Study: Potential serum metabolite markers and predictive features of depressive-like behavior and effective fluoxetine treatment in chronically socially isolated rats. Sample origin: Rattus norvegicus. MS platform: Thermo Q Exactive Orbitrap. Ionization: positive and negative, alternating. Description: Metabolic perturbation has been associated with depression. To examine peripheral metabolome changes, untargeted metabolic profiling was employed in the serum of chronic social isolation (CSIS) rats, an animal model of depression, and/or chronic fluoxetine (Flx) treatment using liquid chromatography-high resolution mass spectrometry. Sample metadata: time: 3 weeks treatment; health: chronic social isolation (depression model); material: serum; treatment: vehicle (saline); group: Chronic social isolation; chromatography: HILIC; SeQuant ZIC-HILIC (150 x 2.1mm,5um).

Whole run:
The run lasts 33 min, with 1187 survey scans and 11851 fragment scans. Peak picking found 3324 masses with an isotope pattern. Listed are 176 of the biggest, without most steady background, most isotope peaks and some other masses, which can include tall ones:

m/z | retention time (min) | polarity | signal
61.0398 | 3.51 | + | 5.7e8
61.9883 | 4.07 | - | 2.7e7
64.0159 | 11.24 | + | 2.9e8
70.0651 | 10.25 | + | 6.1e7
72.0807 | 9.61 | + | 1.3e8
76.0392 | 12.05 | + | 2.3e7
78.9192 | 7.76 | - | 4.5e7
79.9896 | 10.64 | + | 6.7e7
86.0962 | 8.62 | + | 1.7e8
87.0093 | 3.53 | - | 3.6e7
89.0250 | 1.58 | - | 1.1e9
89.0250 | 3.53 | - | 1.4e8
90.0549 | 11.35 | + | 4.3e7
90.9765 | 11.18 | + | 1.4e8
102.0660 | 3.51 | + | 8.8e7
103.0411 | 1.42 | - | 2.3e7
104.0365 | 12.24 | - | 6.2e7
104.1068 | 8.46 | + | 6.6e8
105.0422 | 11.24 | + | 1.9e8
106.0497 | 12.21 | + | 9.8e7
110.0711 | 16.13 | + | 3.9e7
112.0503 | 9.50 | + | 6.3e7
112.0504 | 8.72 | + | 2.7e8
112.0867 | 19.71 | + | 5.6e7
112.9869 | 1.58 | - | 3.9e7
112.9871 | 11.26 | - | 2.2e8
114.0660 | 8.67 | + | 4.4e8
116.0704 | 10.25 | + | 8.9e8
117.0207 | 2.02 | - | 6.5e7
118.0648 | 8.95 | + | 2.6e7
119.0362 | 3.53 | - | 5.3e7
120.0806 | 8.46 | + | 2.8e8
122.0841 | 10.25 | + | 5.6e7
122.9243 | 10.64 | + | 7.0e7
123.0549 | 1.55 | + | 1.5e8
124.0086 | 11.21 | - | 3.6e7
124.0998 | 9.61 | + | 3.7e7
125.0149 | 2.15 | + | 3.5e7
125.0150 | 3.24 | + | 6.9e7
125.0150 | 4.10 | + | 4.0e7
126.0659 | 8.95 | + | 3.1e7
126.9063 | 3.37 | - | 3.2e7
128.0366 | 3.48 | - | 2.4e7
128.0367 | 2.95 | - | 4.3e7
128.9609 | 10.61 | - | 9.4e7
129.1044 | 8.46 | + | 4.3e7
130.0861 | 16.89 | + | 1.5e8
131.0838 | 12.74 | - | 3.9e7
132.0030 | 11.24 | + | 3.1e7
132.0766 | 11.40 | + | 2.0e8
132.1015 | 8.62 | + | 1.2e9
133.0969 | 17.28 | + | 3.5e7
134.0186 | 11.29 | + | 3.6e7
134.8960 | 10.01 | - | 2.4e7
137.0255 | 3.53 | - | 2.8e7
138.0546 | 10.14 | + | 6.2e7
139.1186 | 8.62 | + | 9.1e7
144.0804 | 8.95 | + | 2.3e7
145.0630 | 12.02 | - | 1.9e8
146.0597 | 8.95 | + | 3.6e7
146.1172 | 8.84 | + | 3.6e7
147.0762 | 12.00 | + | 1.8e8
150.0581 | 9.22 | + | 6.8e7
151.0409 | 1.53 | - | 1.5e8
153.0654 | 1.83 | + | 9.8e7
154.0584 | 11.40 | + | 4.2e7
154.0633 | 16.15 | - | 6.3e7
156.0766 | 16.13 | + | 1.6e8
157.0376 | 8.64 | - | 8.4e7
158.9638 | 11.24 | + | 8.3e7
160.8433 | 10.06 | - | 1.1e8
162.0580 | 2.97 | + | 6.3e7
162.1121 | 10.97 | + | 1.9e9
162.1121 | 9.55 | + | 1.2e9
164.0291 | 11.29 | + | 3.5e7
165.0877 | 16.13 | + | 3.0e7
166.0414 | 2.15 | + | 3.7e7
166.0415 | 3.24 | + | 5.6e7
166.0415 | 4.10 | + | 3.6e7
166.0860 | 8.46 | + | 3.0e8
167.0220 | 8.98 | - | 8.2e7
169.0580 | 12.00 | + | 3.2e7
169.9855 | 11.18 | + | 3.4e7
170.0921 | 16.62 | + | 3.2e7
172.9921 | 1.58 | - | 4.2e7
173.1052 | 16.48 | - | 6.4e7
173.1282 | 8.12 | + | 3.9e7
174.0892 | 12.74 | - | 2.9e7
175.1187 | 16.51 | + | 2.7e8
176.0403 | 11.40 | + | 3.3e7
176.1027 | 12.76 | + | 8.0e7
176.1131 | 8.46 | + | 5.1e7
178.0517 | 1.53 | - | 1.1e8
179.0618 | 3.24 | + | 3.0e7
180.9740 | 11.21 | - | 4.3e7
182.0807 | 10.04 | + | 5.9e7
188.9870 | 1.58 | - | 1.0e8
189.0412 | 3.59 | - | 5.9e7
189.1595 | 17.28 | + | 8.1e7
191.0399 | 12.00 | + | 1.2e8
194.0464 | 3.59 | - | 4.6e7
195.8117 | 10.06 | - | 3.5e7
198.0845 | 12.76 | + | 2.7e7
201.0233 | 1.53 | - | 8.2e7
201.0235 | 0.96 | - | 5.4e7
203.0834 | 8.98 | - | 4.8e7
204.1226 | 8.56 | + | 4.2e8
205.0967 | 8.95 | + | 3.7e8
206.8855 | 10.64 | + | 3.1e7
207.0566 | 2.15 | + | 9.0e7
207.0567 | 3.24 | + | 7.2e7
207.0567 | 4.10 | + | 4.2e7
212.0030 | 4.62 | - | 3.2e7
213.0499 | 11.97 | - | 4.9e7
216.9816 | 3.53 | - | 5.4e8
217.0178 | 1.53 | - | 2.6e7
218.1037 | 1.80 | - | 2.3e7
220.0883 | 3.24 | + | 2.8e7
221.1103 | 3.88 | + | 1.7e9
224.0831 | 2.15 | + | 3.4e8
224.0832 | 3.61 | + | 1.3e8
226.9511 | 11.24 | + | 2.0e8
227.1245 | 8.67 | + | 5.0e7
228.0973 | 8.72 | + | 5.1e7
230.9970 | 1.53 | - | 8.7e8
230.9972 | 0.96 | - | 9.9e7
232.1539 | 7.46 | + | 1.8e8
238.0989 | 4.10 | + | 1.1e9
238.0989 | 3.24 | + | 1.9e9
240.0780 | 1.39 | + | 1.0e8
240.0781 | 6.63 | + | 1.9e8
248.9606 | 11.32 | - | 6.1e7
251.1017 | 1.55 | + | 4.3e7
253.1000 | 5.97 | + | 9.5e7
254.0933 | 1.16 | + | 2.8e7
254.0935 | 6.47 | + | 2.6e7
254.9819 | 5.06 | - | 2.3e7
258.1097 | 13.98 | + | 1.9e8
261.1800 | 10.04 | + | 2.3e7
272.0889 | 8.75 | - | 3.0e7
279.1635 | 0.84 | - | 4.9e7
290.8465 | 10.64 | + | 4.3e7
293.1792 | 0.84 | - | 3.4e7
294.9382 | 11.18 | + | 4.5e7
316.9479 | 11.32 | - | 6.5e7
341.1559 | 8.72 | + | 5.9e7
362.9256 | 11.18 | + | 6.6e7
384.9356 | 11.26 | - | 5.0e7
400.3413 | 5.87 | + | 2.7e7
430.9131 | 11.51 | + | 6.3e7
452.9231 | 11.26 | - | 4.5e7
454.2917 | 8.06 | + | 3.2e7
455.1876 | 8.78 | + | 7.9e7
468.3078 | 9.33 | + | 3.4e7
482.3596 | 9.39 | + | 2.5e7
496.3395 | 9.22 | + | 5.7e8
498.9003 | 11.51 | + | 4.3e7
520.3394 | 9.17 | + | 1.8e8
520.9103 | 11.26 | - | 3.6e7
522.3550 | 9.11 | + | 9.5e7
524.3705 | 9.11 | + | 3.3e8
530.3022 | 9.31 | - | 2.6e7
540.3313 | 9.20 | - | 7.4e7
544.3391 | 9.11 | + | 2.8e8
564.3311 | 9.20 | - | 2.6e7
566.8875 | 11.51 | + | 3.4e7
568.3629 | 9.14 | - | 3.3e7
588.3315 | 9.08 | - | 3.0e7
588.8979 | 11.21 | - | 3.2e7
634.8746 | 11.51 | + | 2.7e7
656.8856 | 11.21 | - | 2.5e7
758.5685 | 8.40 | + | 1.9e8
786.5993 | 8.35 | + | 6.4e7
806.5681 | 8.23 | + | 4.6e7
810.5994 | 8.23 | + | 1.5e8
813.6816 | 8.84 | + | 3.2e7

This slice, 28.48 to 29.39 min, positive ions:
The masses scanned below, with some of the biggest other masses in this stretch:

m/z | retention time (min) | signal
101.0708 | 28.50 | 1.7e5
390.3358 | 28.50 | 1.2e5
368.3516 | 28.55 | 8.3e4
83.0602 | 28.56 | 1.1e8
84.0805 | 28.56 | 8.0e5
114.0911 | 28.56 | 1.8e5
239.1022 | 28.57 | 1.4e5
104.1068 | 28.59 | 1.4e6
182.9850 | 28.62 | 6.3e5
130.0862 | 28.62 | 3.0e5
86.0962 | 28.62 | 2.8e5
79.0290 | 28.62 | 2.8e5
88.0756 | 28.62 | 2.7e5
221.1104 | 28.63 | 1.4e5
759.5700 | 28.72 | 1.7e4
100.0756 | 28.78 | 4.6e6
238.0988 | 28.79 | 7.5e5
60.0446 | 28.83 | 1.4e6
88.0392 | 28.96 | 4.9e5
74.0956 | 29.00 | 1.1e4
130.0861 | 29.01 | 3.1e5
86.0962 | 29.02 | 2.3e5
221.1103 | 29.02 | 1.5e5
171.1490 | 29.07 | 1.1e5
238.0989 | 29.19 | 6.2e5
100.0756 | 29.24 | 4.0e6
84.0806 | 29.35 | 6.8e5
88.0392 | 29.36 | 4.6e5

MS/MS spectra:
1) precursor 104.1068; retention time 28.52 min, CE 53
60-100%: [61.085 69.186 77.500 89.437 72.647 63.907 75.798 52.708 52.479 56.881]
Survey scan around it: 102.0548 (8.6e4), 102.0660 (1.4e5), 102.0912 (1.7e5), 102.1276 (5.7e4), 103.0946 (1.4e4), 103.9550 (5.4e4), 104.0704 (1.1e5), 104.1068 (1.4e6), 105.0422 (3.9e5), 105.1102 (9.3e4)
Ion formula C5H14NO+; adduct and structure open. This scan alone may not settle the call. Much of the strong signal is not assigned to this ion.

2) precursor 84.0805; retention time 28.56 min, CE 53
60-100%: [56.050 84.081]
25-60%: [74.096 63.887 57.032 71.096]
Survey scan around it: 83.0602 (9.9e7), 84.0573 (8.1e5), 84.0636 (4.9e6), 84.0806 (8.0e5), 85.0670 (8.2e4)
Likely formula C5H9N ([M+H]+, ion C5H10N+). The spectrum may be mixed.

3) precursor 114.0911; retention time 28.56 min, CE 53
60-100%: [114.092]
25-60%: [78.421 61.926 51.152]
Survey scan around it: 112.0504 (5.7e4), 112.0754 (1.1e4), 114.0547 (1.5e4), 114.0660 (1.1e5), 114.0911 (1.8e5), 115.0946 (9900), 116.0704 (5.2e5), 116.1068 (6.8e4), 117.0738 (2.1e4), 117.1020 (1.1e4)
Tentative composition C6H12NO+. This scan alone may not settle the call.

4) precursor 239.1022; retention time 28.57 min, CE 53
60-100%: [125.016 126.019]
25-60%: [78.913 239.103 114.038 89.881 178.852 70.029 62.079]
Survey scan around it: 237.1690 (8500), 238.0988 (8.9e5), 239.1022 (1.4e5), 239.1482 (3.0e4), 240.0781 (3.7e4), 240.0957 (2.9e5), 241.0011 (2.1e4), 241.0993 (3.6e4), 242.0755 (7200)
Ion formula C13H17ClNO+; adduct and structure open. What was isolated is the M+1 isotope of that ion.

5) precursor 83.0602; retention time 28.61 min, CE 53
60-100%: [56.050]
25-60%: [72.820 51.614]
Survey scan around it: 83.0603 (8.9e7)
Likely formula C4H6N2 ([M+H]+, ion C4H7N2+). This scan alone may not settle the call.
Peaks: 56.050 C3H6N+ loss of HCN
Candidates for C4H6N2 [M+H]+, with the chance of each: Fomepizole, Cc1cn[nH]c1, p=0.34; 4-methylimidazole, Cc1cnc[nH]1, p=0.06; other, p=0.60

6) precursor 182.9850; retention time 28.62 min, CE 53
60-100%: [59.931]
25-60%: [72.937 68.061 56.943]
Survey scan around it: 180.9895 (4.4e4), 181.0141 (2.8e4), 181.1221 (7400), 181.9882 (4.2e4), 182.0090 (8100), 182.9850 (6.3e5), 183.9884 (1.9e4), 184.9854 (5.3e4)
Reads as inorganic or metal-containing ion.

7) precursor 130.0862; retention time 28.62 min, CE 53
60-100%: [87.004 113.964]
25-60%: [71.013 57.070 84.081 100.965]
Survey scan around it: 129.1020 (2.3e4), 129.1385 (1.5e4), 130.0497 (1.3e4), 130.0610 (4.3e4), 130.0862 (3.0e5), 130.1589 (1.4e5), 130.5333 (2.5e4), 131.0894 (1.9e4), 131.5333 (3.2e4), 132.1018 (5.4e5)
Ion formula C6H12NO2+; adduct and structure open.

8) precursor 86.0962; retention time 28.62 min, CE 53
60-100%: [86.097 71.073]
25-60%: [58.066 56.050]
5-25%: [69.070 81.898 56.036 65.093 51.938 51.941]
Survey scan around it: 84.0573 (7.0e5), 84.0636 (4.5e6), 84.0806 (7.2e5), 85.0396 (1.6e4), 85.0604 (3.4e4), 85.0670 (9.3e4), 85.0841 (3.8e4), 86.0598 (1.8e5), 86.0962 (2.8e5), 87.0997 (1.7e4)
Ion formula C5H12N+; adduct and structure open. This scan alone may not settle the call.
Peaks: 86.097 C5H12N+ (precursor); 69.070 C5H9+ loss of NH3; 58.066 C3H8N+ loss of C2H4; 56.050 C3H6N+ loss of C2H6

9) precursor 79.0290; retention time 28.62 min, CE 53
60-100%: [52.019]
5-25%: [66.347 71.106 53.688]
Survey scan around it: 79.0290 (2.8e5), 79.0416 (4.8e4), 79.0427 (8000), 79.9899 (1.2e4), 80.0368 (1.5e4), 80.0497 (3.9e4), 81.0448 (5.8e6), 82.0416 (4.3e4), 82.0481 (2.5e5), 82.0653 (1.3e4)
Likely formula C4H2N2 ([M+H]+, ion C4H3N2+). This scan alone may not settle the call.
Peaks: 52.019 C3H2N+ loss of HCN
Candidates for C4H2N2 [M+H]+, with the chance of each: fumaronitrile, N#CC=CC#N, p=0.10; other, p=0.90

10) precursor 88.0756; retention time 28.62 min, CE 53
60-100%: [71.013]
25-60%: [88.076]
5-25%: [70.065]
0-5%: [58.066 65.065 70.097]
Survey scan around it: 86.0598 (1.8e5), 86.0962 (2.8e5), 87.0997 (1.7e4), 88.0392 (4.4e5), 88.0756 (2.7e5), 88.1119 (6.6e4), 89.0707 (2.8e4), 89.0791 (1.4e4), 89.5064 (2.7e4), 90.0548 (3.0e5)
Likely formula C4H9NO ([M+H]+, ion C4H10NO+). Much of the strong signal is not assigned to this ion. The spectrum may be mixed.

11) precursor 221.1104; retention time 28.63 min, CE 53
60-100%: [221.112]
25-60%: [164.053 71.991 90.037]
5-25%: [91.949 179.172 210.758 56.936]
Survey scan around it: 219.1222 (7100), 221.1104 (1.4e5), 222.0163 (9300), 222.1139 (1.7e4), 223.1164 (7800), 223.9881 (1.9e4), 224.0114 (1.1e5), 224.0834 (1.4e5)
Likely Xylazine, Cc1cccc(C)c1NC1=NCCCS1 (C12H16N2S, [M+H]+). This scan alone may not settle the call.
Peaks: 221.112 C12H17N2S+ (precursor); 164.053 C9H10NS+ loss of C3H7N; 90.037 C3H8NS+; 71.991 C2H2NS+
Candidates for C12H16N2S [M+H]+, with the chance of each: Xylazine, Cc1cccc(C)c1NC1=NCCCS1, p=0.87; other, p=0.13

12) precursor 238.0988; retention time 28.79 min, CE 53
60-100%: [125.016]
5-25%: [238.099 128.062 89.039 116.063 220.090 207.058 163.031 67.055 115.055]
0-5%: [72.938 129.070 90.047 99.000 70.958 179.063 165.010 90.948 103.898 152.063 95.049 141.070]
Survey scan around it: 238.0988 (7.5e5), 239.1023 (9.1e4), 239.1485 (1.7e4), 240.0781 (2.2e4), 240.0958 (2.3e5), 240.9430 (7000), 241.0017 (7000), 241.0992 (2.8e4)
Ion formula C13H17ClNO+; adduct and structure open.
Peaks: 238.099 C13H17ClNO+ (precursor); 220.090 C13H15ClN+ loss of H2O; 207.058 C12H12ClO+ loss of CH5N; 163.031 C10H8Cl+ loss of C3H9NO; 129.070 C10H9+; 128.062 C10H8+•; 125.016 C7H6Cl+; 115.055 C9H7+; 89.039 C7H5+; 67.055 C5H7+

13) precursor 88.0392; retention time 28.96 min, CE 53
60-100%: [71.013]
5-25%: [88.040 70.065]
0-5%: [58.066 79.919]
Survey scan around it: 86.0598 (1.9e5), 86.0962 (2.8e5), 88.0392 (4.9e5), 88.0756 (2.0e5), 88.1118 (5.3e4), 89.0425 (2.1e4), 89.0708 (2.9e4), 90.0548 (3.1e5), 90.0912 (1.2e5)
Ion formula C3H6NO2+; adduct and structure open.
Peaks: 88.040 C3H6NO2+ (precursor); 71.013 C3H3O2+ loss of NH3

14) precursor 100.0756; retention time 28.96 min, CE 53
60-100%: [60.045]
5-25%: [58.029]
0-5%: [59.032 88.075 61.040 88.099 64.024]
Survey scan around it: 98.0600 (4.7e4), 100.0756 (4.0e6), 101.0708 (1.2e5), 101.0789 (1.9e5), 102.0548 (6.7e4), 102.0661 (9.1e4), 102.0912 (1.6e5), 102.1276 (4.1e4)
Ion formula C5H10NO+; adduct and structure open.
Peaks: 60.045 C2H6NO+ loss of C3H4; 58.029 C2H4NO+ loss of C3H6

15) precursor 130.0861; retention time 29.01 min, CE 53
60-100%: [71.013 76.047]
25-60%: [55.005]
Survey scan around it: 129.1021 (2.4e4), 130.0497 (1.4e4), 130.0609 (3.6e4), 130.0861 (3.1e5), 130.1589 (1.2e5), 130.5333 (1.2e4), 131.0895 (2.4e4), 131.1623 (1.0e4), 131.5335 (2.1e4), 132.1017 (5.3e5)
Ion formula C6H12NO2+; adduct and structure open.
Peaks: 71.013 C3H3O2+ loss of C3H9N

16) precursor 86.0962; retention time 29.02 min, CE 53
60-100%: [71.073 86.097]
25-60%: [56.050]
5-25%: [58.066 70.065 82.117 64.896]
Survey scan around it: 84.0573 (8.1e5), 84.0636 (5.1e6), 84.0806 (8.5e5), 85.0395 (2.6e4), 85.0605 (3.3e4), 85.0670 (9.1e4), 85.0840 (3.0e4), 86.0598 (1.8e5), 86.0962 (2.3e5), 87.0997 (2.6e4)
Ion formula C5H12N+; adduct and structure open. Likely class: Organonitrogen compounds.
Peaks: 86.097 C5H12N+ (precursor); 70.065 C4H8N+ loss of CH4; 58.066 C3H8N+ loss of C2H4; 56.050 C3H6N+ loss of C2H6

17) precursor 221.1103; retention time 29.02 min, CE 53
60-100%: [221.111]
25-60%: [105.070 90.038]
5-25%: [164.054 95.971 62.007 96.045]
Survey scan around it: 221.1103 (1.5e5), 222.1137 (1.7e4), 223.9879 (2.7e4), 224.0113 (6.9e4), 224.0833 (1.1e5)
[M+H]+ of C12H16N2S: Xylazine, Cc1cccc(C)c1NC1=NCCCS1, or an isomer much like it. Likely class: Benzene and substituted derivatives.
Peaks: 221.111 C12H17N2S+ (precursor); 164.054 C9H10NS+ loss of C3H7N; 105.070 C8H9+; 90.038 C3H8NS+; 62.007 CH4NS+
Candidates for C12H16N2S [M+H]+, with the chance of each: Xylazine, Cc1cccc(C)c1NC1=NCCCS1, p=0.46; other, p=0.54

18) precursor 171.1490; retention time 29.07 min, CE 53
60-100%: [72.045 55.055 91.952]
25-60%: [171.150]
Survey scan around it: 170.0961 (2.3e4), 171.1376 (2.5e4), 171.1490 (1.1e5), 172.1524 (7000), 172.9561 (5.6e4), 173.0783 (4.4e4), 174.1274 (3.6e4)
Ion formula C9H19N2O+; adduct and structure open.
Peaks: 171.150 C9H19N2O+ (precursor); 72.045 C3H6NO+ loss of C6H13N; 55.055 C4H7+

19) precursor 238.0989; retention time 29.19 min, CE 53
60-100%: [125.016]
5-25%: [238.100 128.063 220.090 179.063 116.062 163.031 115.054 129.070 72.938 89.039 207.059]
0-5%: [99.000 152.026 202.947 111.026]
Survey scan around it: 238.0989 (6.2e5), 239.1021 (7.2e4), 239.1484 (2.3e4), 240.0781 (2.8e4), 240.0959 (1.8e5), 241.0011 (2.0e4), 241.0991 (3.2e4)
Ion formula C13H17ClNO+; adduct and structure open.
Peaks: 238.100 C13H17ClNO+ (precursor); 220.090 C13H15ClN+ loss of H2O; 207.059 C12H12ClO+ loss of CH5N; 179.063 C11H12Cl+ loss of C2H5NO; 163.031 C10H8Cl+ loss of C3H9NO; 152.026 C8H7ClN+ loss of C5H10O; 129.070 C10H9+; 128.063 C10H8+•; 125.016 C7H6Cl+; 115.054 C9H7+; 99.000 C5H4Cl+; 89.039 C7H5+

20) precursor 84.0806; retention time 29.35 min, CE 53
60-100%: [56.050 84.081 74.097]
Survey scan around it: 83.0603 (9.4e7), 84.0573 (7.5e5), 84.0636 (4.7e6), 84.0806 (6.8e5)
Ion formula C5H10N+; adduct and structure open.
Peaks: 84.081 C5H10N+ (precursor); 56.050 C3H6N+ loss of C2H4
Candidates for C5H11NO [M+H-H2O]+, with the chance of each: N-Butylformamide, CCCCNC=O, p=0.17; Diethylformamide, CCN(C=O)CC, p=0.03; other, p=0.80

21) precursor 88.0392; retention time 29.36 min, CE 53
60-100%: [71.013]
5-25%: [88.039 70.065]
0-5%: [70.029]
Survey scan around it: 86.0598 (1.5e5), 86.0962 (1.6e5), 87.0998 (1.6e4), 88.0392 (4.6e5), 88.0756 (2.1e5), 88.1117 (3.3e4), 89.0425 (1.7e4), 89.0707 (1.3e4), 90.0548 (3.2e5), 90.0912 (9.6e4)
Ion formula C3H6NO2+; adduct and structure open.
Peaks: 88.039 C3H6NO2+ (precursor); 71.013 C3H3O2+ loss of NH3

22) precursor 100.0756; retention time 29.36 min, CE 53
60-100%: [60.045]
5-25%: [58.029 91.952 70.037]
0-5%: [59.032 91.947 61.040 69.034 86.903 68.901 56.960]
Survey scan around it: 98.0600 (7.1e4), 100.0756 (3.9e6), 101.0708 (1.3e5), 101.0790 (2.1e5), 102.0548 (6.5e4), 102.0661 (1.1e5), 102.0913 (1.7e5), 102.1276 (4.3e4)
Ion formula C5H10NO+; adduct and structure open.
Peaks: 60.045 C2H6NO+ loss of C3H4; 58.029 C2H4NO+ loss of C3H6

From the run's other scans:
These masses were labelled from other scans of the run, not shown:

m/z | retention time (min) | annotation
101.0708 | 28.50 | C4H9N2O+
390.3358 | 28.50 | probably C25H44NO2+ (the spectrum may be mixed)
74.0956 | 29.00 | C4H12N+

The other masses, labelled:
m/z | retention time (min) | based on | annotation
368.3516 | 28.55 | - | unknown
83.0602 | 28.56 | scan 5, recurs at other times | probably C4H6N2 [M+H]+ (perhaps background, or a peak's tail)
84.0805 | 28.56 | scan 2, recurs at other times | probably C5H9N [M+H]+ (the spectrum may be mixed) (perhaps background, or a peak's tail)
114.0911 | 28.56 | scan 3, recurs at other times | tentatively C6H12NO+ (perhaps background, or a peak's tail)
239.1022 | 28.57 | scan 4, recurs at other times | perhaps an isotope peak of C13H17ClNO+ (perhaps background, or a peak's tail)
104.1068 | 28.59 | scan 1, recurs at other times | probably C5H14NO+ (the spectrum may be mixed) (perhaps background, or a peak's tail)
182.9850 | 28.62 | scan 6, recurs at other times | probably an inorganic or metal-containing ion (perhaps background, or a peak's tail)
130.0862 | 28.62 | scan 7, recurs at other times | probably C6H12NO2+ (perhaps background, or a peak's tail)
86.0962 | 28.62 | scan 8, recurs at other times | probably C5H12N+ (perhaps background, or a peak's tail)
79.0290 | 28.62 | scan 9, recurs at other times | probably C4H2N2 [M+H]+ (perhaps background, or a peak's tail)
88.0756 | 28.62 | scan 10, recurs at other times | probably C4H9NO [M+H]+ (the spectrum may be mixed) (perhaps background, or a peak's tail)
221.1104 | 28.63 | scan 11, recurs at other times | likely Xylazine, C12H16N2S [M+H]+ (perhaps background, or a peak's tail)
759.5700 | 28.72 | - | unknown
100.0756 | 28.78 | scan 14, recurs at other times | C5H10NO+ (perhaps background, or a peak's tail)
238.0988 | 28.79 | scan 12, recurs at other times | C13H17ClNO+ (perhaps background, or a peak's tail)
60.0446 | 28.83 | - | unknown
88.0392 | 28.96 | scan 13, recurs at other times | C3H6NO2+ (perhaps background, or a peak's tail)
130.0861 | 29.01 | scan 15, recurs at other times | C6H12NO2+ (perhaps background, or a peak's tail)
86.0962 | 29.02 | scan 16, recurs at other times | C5H12N+ (perhaps background, or a peak's tail)
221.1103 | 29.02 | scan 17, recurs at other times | Xylazine or an isomer, C12H16N2S [M+H]+ (perhaps background, or a peak's tail)
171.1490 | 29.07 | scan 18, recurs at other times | C9H19N2O+ (perhaps background, or a peak's tail)
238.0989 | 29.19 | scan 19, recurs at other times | C13H17ClNO+ (perhaps background, or a peak's tail)
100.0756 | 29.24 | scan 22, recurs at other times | C5H10NO+ (perhaps background, or a peak's tail)
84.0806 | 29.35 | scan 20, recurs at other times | C5H10N+ (perhaps background, or a peak's tail)
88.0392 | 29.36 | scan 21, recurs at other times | C3H6NO2+ (perhaps background, or a peak's tail)